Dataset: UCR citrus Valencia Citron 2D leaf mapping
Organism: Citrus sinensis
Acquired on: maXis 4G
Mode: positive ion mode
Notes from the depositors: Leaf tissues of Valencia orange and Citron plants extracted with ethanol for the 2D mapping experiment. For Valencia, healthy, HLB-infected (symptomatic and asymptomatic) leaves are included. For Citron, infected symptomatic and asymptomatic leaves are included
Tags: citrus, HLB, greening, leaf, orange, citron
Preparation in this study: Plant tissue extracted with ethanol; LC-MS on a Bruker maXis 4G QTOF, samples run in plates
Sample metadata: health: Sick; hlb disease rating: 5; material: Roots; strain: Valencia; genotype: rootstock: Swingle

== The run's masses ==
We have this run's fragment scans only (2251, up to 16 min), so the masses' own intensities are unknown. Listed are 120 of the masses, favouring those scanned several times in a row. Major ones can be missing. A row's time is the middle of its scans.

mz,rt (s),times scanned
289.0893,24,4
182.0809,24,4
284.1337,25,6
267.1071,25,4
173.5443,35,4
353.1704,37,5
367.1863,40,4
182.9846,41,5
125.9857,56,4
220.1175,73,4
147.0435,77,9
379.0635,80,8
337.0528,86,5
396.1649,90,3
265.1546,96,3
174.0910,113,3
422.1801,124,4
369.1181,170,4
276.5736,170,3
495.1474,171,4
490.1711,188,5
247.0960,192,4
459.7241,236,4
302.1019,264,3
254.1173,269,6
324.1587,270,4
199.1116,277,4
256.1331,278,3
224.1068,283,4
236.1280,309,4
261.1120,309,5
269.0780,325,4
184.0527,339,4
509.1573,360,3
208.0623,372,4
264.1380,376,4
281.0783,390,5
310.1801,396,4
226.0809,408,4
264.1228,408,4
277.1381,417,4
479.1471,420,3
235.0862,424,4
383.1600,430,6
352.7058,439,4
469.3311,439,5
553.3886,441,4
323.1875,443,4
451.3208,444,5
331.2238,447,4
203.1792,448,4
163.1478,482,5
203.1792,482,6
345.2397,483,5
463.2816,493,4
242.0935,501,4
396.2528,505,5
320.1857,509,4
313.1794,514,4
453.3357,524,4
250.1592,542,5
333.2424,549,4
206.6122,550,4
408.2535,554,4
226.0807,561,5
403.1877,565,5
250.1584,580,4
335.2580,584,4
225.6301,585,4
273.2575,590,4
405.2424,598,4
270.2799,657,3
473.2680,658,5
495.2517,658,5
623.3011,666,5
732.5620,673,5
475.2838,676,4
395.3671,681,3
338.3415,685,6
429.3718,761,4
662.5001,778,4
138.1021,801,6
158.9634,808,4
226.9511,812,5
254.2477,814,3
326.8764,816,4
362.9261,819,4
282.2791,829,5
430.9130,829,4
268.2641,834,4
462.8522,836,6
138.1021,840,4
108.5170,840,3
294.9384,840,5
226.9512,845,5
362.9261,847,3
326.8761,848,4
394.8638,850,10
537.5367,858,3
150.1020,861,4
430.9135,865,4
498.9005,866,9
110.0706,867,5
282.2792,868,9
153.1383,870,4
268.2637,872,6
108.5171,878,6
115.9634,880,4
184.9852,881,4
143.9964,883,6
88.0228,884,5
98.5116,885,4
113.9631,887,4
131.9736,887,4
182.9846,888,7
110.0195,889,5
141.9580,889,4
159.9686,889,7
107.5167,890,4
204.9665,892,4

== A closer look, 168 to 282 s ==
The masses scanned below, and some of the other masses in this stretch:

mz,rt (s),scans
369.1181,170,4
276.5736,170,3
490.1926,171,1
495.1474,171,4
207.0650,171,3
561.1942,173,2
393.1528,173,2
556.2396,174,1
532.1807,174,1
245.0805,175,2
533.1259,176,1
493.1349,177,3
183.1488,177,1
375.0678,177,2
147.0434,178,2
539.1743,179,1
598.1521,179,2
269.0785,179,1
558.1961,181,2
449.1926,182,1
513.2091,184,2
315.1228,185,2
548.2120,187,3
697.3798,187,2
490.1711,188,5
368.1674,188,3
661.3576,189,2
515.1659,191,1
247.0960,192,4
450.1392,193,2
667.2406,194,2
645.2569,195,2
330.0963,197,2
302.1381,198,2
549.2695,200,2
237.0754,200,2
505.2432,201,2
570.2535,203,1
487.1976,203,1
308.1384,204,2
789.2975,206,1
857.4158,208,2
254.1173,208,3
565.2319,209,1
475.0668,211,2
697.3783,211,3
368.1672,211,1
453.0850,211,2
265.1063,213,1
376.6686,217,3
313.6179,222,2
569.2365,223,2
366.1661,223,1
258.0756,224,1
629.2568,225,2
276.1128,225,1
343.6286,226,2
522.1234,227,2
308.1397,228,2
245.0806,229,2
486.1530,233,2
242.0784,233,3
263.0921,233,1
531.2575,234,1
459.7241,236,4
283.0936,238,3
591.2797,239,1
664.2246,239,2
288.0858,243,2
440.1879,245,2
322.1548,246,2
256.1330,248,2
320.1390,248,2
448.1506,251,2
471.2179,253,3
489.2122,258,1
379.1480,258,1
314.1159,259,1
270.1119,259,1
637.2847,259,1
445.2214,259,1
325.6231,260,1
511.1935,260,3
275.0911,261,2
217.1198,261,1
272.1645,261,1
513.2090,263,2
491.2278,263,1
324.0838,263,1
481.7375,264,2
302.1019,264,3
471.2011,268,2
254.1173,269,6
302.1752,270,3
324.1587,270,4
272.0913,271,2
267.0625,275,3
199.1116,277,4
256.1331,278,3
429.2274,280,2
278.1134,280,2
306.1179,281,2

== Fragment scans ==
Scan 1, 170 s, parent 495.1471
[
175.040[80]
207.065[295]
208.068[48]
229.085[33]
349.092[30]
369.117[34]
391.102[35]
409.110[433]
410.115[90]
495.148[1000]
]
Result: Likely COc1cc(C=CC(=O)OCC2OC(OC(C)(C)C(=O)O)C(O)C(O)C2O)cc(OC)c1O or a close isomer (C21H28O12, [M+Na]+). Estimated probability 0.72. Class: Cinnamic acids and derivatives.
Peak formulas, by exact mass:
- 495.148 C21H28NaO12+ precursor
- 391.102 C19H19O9+
- 349.092 C17H17O8+
- 229.085 C14H13O3+
- 207.065 C11H11O4+

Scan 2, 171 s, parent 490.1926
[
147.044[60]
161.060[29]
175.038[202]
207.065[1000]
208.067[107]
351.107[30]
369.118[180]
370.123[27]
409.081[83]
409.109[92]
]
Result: Elutes with scan 1, and together they fit one molecule, C21H28O12, as [M+Na]+ there and [M+NH4]+ here. Tentatively COc1cc(C=CC(=O)OCC2OC(OC(C)(C)C(=O)O)C(O)C(O)C2O)cc(OC)c1O or a related isomer (C21H28O12, [M+NH4]+). Estimated probability 0.52. Class: Cinnamic acids and derivatives.
Peak formulas, by exact mass:
- 409.109 C19H21O10+
- 369.118 C17H21O9+ (C4H11NO3 lost)
- 207.065 C11H11O4+
- 175.038 C10H7O3+
- 147.044 C9H7O2+
Possible structures for C21H28O12 [M+NH4]+ (probability):
- COc1cc(C=CC(=O)OCC2OC(OC(C)(C)C(=O)O)C(O)C(O)C2O)cc(OC)c1O: 0.43
- something else: 0.57

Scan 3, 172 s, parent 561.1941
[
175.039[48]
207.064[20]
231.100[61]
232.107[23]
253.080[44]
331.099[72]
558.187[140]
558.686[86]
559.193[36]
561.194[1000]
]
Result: Tentative composition C26H34NaO12+.

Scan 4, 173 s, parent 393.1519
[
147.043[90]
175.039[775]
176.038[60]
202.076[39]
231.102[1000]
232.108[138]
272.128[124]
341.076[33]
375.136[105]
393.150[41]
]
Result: Composition C20H25O8+; not identified further. Estimated probability 0.96. Class: Coumarins and derivatives. May be an in-source fragment.
Peak formulas, by exact mass:
- 393.150 C20H25O8+ precursor
- 231.102 C14H15O3+ (C6H10O5 lost)
- 175.039 C10H7O3+
- 147.043 C9H7O2+

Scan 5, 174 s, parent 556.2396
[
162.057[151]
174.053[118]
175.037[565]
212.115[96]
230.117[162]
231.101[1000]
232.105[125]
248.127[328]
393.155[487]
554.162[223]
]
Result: Composition C26H38NO12+; not identified further. Estimated probability 0.94.
Peak formulas, by exact mass:
- 248.127 C14H18NO3+
- 231.101 C14H15O3+
- 230.117 C14H16NO2+
- 175.037 C10H7O3+
- 174.053 C10H8NO2+

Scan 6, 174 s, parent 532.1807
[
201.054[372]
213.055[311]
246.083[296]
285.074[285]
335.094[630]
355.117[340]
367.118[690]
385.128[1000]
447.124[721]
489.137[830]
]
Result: Tentative composition C26H30NO11+. This scan alone may not settle the call. Estimated probability 0.82.
Peak formulas, by exact mass:
- 489.137 C24H25O11+ (C2H5N lost)
- 447.124 C22H23O10+ (C4H7NO lost)
- 385.128 C21H21O7+ (C5H9NO4 lost)
- 367.118 C21H19O6+ (C5H11NO5 lost)
- 355.117 C20H19O6+ (C6H11NO5 lost)
- 335.094 C13H19O10+ (C13H11NO lost)
- 285.074 C16H13O5+
- 246.083 C6H16NO9+
- 213.055 C13H9O3+
- 201.054 C12H9O3+

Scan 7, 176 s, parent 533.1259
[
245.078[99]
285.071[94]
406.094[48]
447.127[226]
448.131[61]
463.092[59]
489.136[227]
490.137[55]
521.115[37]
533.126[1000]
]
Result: Tentative composition C23H26NaO13+. Estimated probability 0.69.
Peak formulas, by exact mass:
- 533.126 C23H26NaO13+ precursor
- 489.136 C22H26NaO11+ (CO2 lost)

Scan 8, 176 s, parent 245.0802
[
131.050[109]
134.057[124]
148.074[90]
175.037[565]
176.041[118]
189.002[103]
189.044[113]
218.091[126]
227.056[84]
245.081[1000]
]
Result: Tentative composition C14H13O4+.

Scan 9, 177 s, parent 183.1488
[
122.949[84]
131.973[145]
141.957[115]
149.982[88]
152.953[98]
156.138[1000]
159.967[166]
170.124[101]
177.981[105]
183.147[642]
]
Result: C10H19N2O+; most likely C10H18N2O as [M+H]+. No structure assigned. Estimated probability 0.87.
Peak formulas, by exact mass:
- 183.147 C10H19N2O+ precursor
- 156.138 C9H18NO+ (HCN lost)

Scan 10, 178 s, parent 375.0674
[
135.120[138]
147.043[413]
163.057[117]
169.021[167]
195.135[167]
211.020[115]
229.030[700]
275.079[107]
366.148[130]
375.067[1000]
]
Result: C16H16NaO9+; most likely C16H16O9 as [M+Na]+. No structure assigned. This scan alone may not settle the call. Estimated probability 0.90.
Peak formulas, by exact mass:
- 375.067 C16H16NaO9+ precursor
- 229.030 C7H10NaO7+ (C9H6O2 lost)
- 211.020 C7H8NaO6+ (C9H8O3 lost)
- 147.043 C9H7O2+
Possible structures for C16H16O9 [M+Na]+ (probability):
- COC(=O)CC(C(=O)O)C(OC(=O)C=Cc1ccc(O)cc1)C(=O)O: 0.14
- COC(=O)C(CC(=O)O)C(OC(=O)C=Cc1ccc(O)cc1)C(=O)O (in silico): 0.06
- something else: 0.80

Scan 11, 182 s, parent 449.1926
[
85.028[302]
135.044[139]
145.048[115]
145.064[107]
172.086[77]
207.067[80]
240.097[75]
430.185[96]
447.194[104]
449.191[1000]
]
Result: Small ions: 85.028 C4H5O2+.

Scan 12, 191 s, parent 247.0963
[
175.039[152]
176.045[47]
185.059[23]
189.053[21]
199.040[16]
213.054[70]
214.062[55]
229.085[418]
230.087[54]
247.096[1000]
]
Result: Level 3: C14H14O4 | [M+H]+ | Marmesin or isomer | O1c2cc3oc(=O)ccc3cc2CC1C(C)(C)O Alternative with the same formula: Aegelinol (CC1(C)Oc2cc3oc(=O)ccc3cc2CC1O). Compound class: Phenylpropanoids and polyketides > Coumarins and derivatives.
Peak formulas, by exact mass:
- 247.096 C14H15O4+ precursor
- 229.085 C14H13O3+ (H2O lost)
- 213.054 C13H9O3+
- 189.053 C11H9O3+ (C3H6O lost)
- 185.059 C12H9O2+ (C2H6O2 lost)
- 175.039 C10H7O3+ (C4H8O lost)

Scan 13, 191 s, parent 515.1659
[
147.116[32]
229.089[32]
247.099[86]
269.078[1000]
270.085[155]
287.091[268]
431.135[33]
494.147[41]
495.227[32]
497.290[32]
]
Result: Comes out with scan 12, and the two masses fit one molecule, C14H14O4, as [M+H]+ there and [2M+Na]+ here. So this ion is probably C28H28NaO8+.
Peak formulas, by exact mass:
- 287.091 C16H15O5+

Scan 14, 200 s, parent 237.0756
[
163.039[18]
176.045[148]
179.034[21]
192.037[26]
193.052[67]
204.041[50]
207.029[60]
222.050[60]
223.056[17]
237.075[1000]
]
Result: C12H13O5+; most likely C12H12O5 as [M+H]+. No structure assigned. Estimated probability 0.96.
Peak formulas, by exact mass:
- 237.075 C12H13O5+ precursor
- 207.029 C10H7O5+ (C2H6 lost)
- 179.034 C9H7O4+ (C3H6O lost)
- 163.039 C9H7O3+ (C3H6O2 lost)

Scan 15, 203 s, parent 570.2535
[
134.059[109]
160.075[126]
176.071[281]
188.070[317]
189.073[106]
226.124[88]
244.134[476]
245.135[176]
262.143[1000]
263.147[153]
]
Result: C27H40NO12+; most likely C27H39NO12 as [M+H]+. No structure assigned. Estimated probability 0.92.
Peak formulas, by exact mass:
- 262.143 C15H20NO3+
- 244.134 C15H18NO2+
- 188.070 C11H10NO2+
- 176.071 C10H10NO2+
- 160.075 C10H10NO+
- 134.059 C8H8NO+

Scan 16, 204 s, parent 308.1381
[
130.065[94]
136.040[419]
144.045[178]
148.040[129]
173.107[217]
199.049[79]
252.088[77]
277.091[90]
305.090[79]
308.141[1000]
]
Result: Small ions: 130.065 C9H8N+. Commonly read as 130.065 (indole methylene), though other structures fit. Tentative formulas, best first: C11H23N3O5P+, score 0.14.

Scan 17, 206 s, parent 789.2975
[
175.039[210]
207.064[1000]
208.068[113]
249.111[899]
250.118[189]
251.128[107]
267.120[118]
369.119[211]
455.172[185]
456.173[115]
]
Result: C39H49O17+; most likely C39H48O17 as [M+H]+. No structure assigned. Estimated probability 0.94.
Peak formulas, by exact mass:
- 455.172 C18H31O13+
- 369.119 C17H21O9+
- 267.120 C14H19O5+
- 251.128 C14H19O4+
- 249.111 C14H17O4+
- 207.064 C11H11O4+
- 175.039 C10H7O3+
Possible structures for C39H48O17 [M+H]+ (probability):
- COc1cc(C=CC(=O)OCC2OC(OCC3C(CO)Cc4cc(OC)c(O)c(OC)c4C3c3cc(OC)c(O)c(OC)c3)C(O)C(O)C2O)cc(OC)c1O: 0.48
- COc1cc(C=CC(=O)OCC2OC(OCC3C(Cc4cc(OC)c(O)c(OC)c4)COC3c3cc(OC)c(O)c(OC)c3)C(O)C(O)C2O)cc(OC)c1O: 0.06
- COc1cc(C=CC(=O)OCC2OC(OCC3C(OC)Cc4cc(OC)c(O)c(OC)c4C3c3cc(OC)c(O)c(OC)c3)C(O)C(O)C2O)cc(OC)c1O: 0.06
- something else: 0.40

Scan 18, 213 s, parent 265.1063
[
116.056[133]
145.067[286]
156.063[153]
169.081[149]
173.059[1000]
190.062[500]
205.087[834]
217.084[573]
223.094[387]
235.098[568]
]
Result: Composition C14H17O5+; not identified further. Estimated probability 0.99.
Peak formulas, by exact mass:
- 235.098 C13H15O4+ (CH2O lost)
- 223.094 C12H15O4+ (C2H2O lost)
- 217.084 C13H13O3+ (CH4O2 lost)
- 205.087 C12H13O3+ (C2H4O2 lost)
- 173.059 C11H9O2+ (C3H8O3 lost)

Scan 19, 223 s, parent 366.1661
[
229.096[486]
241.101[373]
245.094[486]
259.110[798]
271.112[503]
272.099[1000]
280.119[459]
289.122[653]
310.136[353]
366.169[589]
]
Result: C20H25NNaO4+; most likely C20H25NO4 as [M+Na]+. No structure assigned. Estimated probability 0.92. Class: Benzene and substituted derivatives. Another ion of the same compound would help confirm this.
Peak formulas, by exact mass:
- 366.169 C20H25NNaO4+ precursor
- 289.122 C20H17O2+
- 271.112 C20H15O+
- 241.101 C19H13+

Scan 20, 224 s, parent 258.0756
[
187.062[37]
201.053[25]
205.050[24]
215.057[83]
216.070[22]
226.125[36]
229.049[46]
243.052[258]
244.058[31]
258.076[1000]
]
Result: Tentative composition C14H12NO4+. Estimated probability 0.72.
Peak formulas, by exact mass:
- 258.076 C14H12NO4+ precursor
- 229.049 C13H9O4+ (CH3N lost)
- 205.050 C11H9O4+ (C3H3N lost)
- 201.053 C12H9O3+ (C2H3NO lost)

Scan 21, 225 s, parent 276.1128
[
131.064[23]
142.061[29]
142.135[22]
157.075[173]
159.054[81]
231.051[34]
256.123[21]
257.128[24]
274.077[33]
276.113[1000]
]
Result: Composition C17H14N3O+; not identified further. This scan alone may not settle the call.

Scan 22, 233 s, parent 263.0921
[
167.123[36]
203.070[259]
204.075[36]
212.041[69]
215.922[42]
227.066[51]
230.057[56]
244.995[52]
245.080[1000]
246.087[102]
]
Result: C14H15O5+; most likely C14H14O5 as [M+H]+. No structure assigned. Estimated probability 0.80.
Peak formulas, by exact mass:
- 245.080 C14H13O4+ (H2O lost)
- 203.070 C12H11O3+ (C2H4O2 lost)

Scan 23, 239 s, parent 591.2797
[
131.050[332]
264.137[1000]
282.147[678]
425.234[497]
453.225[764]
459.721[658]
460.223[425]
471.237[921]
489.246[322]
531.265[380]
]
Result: Tentative composition C31H43O11+. Estimated probability 0.55.
Peak formulas, by exact mass:
- 489.246 C27H37O8+ (C4H6O3 lost)
- 471.237 C27H35O7+ (C4H8O4 lost)
- 453.225 C27H33O6+ (C4H10O5 lost)
- 131.050 C9H7O+

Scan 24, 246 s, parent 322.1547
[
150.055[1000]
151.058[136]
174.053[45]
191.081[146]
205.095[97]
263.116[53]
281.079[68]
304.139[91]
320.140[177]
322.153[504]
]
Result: C19H20N3O2+; most likely C19H19N3O2 as [M+H]+. No structure assigned. Estimated probability 0.92.
Peak formulas, by exact mass:
- 322.153 C19H20N3O2+ precursor
- 263.116 C17H15N2O+ (C2H5NO lost)
- 205.095 C11H13N2O2+ (C8H7N lost)
- 191.081 C10H11N2O2+ (C9H9N lost)
- 174.053 C10H8NO2+ (C9H12N2 lost)
- 150.055 C8H8NO2+ (C11H12N2 lost)

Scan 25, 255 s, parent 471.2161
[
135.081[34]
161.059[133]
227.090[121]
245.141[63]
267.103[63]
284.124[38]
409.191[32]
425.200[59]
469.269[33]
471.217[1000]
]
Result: Tentative composition C21H36NaO10+. This scan alone may not settle the call.

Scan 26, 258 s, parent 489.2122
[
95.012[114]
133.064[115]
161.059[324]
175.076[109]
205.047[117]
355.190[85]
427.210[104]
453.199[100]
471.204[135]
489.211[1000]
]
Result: C26H33O9+; most likely C26H32O9 as [M+H]+. No structure assigned. Estimated probability 0.93.
Peak formulas, by exact mass:
- 489.211 C26H33O9+ precursor
- 427.210 C25H31O6+ (CH2O3 lost)
- 355.190 C22H27O4+ (C4H6O5 lost)
- 205.047 C11H9O4+
- 175.076 C11H11O2+
- 161.059 C10H9O2+
- 133.064 C9H9O+
- 95.012 C5H3O2+

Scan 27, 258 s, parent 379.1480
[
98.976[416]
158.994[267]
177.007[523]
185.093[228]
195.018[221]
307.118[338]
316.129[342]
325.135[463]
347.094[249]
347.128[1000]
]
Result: Not annotated.

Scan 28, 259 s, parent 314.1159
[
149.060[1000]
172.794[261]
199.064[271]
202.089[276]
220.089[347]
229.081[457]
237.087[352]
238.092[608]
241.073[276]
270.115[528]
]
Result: Tentative formulas, best first: C13H20N3O4S+, score 0.08.

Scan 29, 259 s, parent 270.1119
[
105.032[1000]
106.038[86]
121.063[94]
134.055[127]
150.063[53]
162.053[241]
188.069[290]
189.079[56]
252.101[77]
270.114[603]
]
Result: C16H16NO3+; most likely C16H15NO3 as [M+H]+. No structure assigned. Estimated probability 0.85.
Peak formulas, by exact mass:
- 270.114 C16H16NO3+ precursor
- 252.101 C16H14NO2+ (H2O lost)
- 188.069 C11H10NO2+ (C5H6O lost)
- 162.053 C9H8NO2+ (C7H8O lost)
- 121.063 C8H9O+ (C8H7NO2 lost)
- 105.032 C7H5O+ (C9H11NO2 lost)
Possible structures for C16H15NO3 [M+H]+ (probability):
- N-Benzoyl-l-phenylalanine, O=C(NC(Cc1ccccc1)C(=O)O)c1ccccc1: 0.06
- N-[2-(3-methoxyphenyl)-2-oxoethyl]benzamide, COc1cccc(C(=O)CNC(=O)c2ccccc2)c1: 0.05
- COc1ccc(C(=O)CNC(=O)c2ccccc2)cc1: 0.05
- something else: 0.84

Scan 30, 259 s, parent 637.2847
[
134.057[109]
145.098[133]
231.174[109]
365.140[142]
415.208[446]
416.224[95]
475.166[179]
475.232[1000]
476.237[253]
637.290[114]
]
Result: C32H45O13+; most likely C32H44O13 as [M+H]+. No structure assigned. This scan alone may not settle the call. Estimated probability 0.88.
Peak formulas, by exact mass:
- 475.232 C26H35O8+ (C6H10O5 lost)
- 415.208 C24H31O6+
- 365.140 C15H25O10+
- 231.174 C16H23O+

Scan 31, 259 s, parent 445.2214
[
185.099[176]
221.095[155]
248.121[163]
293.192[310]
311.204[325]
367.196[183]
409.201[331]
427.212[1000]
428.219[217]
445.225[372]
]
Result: Tentative composition C25H33O7+. May be an in-source fragment. Estimated probability 0.81.
Peak formulas, by exact mass:
- 445.225 C25H33O7+ precursor
- 427.212 C25H31O6+ (H2O lost)
- 409.201 C25H29O5+ (2 H2O lost)
- 221.095 C16H13O+

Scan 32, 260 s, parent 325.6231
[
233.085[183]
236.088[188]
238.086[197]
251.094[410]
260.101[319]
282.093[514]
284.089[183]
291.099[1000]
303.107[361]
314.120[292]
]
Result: No confident match or formula.

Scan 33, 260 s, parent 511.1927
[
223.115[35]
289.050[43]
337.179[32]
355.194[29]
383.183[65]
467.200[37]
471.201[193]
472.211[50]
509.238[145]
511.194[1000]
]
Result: Elutes with scan 26, and the two masses fit one molecule, C26H32O9, as [M+H]+ there and [M+Na]+ here. So this ion is probably C26H32NaO9+.
Peak formulas, by exact mass:
- 511.194 C26H32NaO9+ precursor
- 467.200 C25H32NaO7+ (CO2 lost)
- 337.179 C22H25O3+ (C4H7NaO6 lost)
- 289.050 C9H14NaO9+
- 223.115 C9H19O6+

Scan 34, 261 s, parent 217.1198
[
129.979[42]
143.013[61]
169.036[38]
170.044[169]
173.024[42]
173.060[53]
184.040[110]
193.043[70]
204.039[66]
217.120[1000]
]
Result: Composition C12H18NaO2+; not identified further. Another ion of the same compound would help confirm this.

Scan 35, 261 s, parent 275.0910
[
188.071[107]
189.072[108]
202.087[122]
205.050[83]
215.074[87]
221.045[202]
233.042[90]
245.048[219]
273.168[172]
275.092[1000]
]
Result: Tentative composition C15H15O5+.

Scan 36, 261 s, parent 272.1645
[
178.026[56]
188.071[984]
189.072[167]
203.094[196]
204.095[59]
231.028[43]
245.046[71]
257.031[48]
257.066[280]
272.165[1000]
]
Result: C17H22NO2+; most likely C17H21NO2 as [M+H]+. No structure assigned. Estimated probability 0.90.
Peak formulas, by exact mass:
- 272.165 C17H22NO2+ precursor
- 188.071 C11H10NO2+ (C6H12 lost)
Possible structures for C17H21NO2 [M+H]+ (probability):
- COc1cccc2c(=O)cc(CCC=C(C)C)n(C)c12 (in silico): 0.18
- something else: 0.82

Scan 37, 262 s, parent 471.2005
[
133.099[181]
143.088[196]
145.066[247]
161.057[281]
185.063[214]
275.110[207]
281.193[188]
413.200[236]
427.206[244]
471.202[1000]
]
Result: Tentative composition C26H31O8+. This scan alone may not settle the call.

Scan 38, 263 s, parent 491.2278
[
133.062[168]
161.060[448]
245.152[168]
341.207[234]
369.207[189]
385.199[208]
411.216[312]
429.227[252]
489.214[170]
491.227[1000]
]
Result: Tentative composition C26H35O9+. Estimated probability 0.57.
Peak formulas, by exact mass:
- 491.227 C26H35O9+ precursor
- 429.227 C25H33O6+ (CH2O3 lost)
- 411.216 C25H31O5+ (CH4O4 lost)
- 385.199 C23H29O5+ (C3H6O4 lost)
- 341.207 C22H29O3+ (C4H6O6 lost)
- 245.152 C16H21O2+
- 161.060 C10H9O2+

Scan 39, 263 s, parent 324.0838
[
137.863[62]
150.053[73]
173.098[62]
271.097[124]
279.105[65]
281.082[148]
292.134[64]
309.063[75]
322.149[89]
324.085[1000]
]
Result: Composition C16H15NNaO5+; not identified further. Another ion of the same compound would help confirm this.

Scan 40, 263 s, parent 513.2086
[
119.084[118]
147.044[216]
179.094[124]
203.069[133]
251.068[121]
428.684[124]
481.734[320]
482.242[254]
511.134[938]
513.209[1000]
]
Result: Tentative composition C26H34NaO9+. Another ion of the same compound would help confirm this. Some main peaks are unassigned, so the spectrum may be mixed.

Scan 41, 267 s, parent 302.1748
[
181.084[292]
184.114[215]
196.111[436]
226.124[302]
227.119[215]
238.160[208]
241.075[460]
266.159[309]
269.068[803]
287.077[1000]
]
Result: Tentative composition C18H24NO3+.

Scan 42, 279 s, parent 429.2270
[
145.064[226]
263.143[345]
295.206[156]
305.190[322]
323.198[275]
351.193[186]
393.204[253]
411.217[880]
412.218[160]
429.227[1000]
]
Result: Composition C25H33O6+; not identified further. Estimated probability 0.99.
Peak formulas, by exact mass:
- 429.227 C25H33O6+ precursor
- 411.217 C25H31O5+ (H2O lost)
- 393.204 C25H29O4+ (2 H2O lost)
- 351.193 C23H27O3+ (C2H6O3 lost)
- 323.198 C22H27O2+ (C3H6O4 lost)
- 305.190 C22H25O+ (C3H8O5 lost)
- 295.206 C21H27O+ (C4H6O5 lost)
- 263.143 C19H19O+ (C6H14O5 lost)
- 145.064 C10H9O+

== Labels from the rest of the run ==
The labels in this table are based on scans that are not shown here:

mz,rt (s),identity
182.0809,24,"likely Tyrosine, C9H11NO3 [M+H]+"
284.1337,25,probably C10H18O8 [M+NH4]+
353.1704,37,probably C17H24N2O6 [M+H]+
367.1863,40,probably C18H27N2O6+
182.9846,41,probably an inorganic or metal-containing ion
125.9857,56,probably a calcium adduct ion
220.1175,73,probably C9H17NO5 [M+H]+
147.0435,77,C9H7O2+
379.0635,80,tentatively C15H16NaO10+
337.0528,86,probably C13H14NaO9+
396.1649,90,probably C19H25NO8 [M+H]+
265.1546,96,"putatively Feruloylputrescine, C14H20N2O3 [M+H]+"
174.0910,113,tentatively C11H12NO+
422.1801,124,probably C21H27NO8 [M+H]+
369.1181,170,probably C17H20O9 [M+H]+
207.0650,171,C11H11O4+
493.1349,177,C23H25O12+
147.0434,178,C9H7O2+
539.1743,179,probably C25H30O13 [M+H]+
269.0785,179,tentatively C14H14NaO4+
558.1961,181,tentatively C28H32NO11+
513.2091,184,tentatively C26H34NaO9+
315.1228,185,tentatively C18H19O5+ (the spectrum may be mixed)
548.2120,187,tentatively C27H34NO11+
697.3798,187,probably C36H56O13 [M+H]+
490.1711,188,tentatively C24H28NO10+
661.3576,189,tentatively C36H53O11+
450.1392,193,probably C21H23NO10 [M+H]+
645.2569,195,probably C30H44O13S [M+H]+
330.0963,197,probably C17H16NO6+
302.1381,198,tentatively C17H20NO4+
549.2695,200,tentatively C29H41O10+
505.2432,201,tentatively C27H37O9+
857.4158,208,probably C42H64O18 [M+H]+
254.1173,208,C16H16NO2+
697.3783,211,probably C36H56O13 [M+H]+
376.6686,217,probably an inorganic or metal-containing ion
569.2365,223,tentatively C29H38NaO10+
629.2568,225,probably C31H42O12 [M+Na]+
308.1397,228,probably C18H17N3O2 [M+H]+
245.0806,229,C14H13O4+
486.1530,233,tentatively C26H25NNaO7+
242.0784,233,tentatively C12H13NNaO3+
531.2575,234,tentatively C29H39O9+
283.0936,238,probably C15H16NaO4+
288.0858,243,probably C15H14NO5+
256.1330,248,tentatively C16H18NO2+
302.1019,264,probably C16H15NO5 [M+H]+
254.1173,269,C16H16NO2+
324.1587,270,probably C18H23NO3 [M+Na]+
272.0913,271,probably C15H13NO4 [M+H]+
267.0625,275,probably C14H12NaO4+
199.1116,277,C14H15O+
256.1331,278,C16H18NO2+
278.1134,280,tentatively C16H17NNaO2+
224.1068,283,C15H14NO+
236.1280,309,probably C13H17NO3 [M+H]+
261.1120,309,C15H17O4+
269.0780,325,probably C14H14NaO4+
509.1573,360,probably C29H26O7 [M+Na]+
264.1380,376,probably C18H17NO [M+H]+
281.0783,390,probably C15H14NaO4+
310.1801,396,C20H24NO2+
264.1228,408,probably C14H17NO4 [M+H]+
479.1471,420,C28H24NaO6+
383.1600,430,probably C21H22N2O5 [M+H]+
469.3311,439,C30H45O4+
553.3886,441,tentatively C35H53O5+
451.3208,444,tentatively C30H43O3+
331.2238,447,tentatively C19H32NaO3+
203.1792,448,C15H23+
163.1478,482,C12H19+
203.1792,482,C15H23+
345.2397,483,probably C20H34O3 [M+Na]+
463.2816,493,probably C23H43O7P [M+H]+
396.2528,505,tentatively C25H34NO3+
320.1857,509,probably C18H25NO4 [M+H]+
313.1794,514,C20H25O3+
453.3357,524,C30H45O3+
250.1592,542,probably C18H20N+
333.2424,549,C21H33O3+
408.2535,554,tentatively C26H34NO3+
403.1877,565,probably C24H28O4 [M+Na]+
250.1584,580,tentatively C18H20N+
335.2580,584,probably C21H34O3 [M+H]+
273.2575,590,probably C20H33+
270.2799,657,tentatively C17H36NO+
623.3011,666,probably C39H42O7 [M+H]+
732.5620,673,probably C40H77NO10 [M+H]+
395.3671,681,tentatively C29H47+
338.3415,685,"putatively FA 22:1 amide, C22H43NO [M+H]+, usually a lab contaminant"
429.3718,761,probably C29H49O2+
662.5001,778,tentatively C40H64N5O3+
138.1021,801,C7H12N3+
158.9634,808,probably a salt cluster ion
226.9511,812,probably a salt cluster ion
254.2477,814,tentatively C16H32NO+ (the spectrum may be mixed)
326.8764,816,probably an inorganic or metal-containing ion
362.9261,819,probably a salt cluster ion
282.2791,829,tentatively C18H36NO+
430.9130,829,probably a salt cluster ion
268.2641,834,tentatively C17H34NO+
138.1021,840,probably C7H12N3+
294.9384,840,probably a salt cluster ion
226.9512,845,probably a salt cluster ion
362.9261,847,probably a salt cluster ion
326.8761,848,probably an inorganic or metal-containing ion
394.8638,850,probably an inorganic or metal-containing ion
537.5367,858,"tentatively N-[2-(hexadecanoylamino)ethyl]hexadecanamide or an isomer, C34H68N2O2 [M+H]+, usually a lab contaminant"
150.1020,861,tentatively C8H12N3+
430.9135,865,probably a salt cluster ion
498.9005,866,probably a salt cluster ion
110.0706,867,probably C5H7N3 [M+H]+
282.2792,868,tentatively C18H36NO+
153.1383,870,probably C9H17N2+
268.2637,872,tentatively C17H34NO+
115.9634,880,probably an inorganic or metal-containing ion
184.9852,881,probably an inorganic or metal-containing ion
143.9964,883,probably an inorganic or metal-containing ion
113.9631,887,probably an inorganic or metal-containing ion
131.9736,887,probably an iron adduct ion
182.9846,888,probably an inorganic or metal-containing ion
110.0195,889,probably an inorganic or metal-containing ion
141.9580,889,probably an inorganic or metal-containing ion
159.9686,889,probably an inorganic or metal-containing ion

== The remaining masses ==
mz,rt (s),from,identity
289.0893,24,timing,probably [M+Na]+ of the molecule that gives 284.1337 (C10H18O8)
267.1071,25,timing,probably [M+H]+ of the molecule that gives 284.1337 (C10H18O8)
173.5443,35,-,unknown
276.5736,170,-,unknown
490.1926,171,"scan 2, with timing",probably [M+NH4]+ of the molecule that gives 495.1474 (C21H28O12)
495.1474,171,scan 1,"likely COc1cc(C=CC(=O)OCC2OC(OC(C)(C)C(=O)O)C(O)C(O)C2O)cc(OC)c1O or an isomer, C21H28O12 [M+Na]+"
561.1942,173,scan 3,tentatively C26H34NaO12+
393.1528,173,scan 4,C20H25O8+
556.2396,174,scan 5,C26H38NO12+
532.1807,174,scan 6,tentatively C26H30NO11+
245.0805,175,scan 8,tentatively C14H13O4+
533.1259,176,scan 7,tentatively C23H26NaO13+
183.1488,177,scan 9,probably C10H18N2O [M+H]+
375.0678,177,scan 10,probably C16H16O9 [M+Na]+
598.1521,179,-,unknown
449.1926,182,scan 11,unknown
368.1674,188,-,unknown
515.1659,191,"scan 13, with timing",probably [2M+Na]+ of the molecule that gives 247.0960 (tentatively Marmesin or an isomer)
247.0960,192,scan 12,"tentatively Marmesin or an isomer, C14H14O4 [M+H]+"
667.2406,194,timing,probably [M+Na]+ of the molecule that gives 645.2569 (C30H44O13S)
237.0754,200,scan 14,probably C12H12O5 [M+H]+
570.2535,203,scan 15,probably C27H39NO12 [M+H]+
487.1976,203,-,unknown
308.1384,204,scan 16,unknown
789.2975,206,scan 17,probably C39H48O17 [M+H]+
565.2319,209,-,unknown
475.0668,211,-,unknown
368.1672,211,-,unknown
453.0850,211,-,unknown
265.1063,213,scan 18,C14H17O5+
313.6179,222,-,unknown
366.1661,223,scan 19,probably C20H25NO4 [M+Na]+
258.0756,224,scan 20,tentatively C14H12NO4+
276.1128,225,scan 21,probably C17H14N3O+
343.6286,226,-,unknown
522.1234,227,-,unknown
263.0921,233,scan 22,probably C14H14O5 [M+H]+
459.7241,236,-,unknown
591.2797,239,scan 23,tentatively C31H43O11+
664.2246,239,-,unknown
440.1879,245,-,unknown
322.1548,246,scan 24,probably C19H19N3O2 [M+H]+
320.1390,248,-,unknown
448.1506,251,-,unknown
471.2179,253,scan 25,tentatively C21H36NaO10+
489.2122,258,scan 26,probably C26H32O9 [M+H]+
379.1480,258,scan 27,unknown
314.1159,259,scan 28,unknown
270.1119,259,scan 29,probably C16H15NO3 [M+H]+
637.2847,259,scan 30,probably C32H44O13 [M+H]+
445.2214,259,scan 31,tentatively C25H33O7+
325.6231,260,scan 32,unknown
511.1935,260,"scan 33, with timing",probably [M+Na]+ of the molecule that gives 489.2122 (C26H32O9)
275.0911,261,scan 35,tentatively C15H15O5+
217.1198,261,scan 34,probably C12H18NaO2+
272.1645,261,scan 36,probably C17H21NO2 [M+H]+
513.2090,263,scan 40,tentatively C26H34NaO9+ (the spectrum may be mixed)
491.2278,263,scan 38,tentatively C26H35O9+
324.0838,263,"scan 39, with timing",probably [M+Na]+ of the molecule that gives 302.1019 (C16H15NO5)
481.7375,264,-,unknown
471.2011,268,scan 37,tentatively C26H31O8+
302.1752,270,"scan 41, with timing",probably [M+H]+ of the molecule that gives 324.1587 (C18H23NO3)
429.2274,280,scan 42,C25H33O6+
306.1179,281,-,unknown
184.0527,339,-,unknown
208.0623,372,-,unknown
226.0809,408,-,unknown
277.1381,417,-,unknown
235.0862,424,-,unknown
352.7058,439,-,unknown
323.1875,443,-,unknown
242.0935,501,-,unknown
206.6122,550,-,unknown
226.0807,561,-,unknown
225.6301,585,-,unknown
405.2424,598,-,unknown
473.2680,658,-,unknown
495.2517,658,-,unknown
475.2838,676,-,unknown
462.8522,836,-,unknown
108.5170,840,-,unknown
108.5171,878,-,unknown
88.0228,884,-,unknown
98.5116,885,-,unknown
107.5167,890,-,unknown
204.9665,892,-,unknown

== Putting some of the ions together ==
- At 25 s, 3 masses probably come from one molecule, C10H18O8: 284.1337 [M+NH4]+, 267.1071 [M+H]+ and 289.0893 [M+Na]+.
- At 171 s, 2 masses probably come from one molecule, likely COc1cc(C=CC(=O)OCC2OC(OC(C)(C)C(=O)O)C(O)C(O)C2O)cc(OC)c1O or an isomer (C21H28O12): 495.1474 [M+Na]+ and 490.1926 [M+NH4]+.
- At 192 s, 2 masses probably come from one molecule, tentatively Marmesin or an isomer (C14H14O4): 247.0960 [M+H]+ and 515.1659 [2M+Na]+.
- At 195 s, 2 masses probably come from one molecule, C30H44O13S: 645.2569 [M+H]+ and 667.2406 [M+Na]+.
- At 258 s, 2 masses probably come from one molecule, C26H32O9: 489.2122 [M+H]+ and 511.1935 [M+Na]+.
- At 264 s, 2 masses probably come from one molecule, C16H15NO5: 302.1019 [M+H]+ and 324.0838 [M+Na]+.
- At 270 s, 2 masses probably come from one molecule, C18H23NO3: 324.1587 [M+Na]+ and 302.1752 [M+H]+.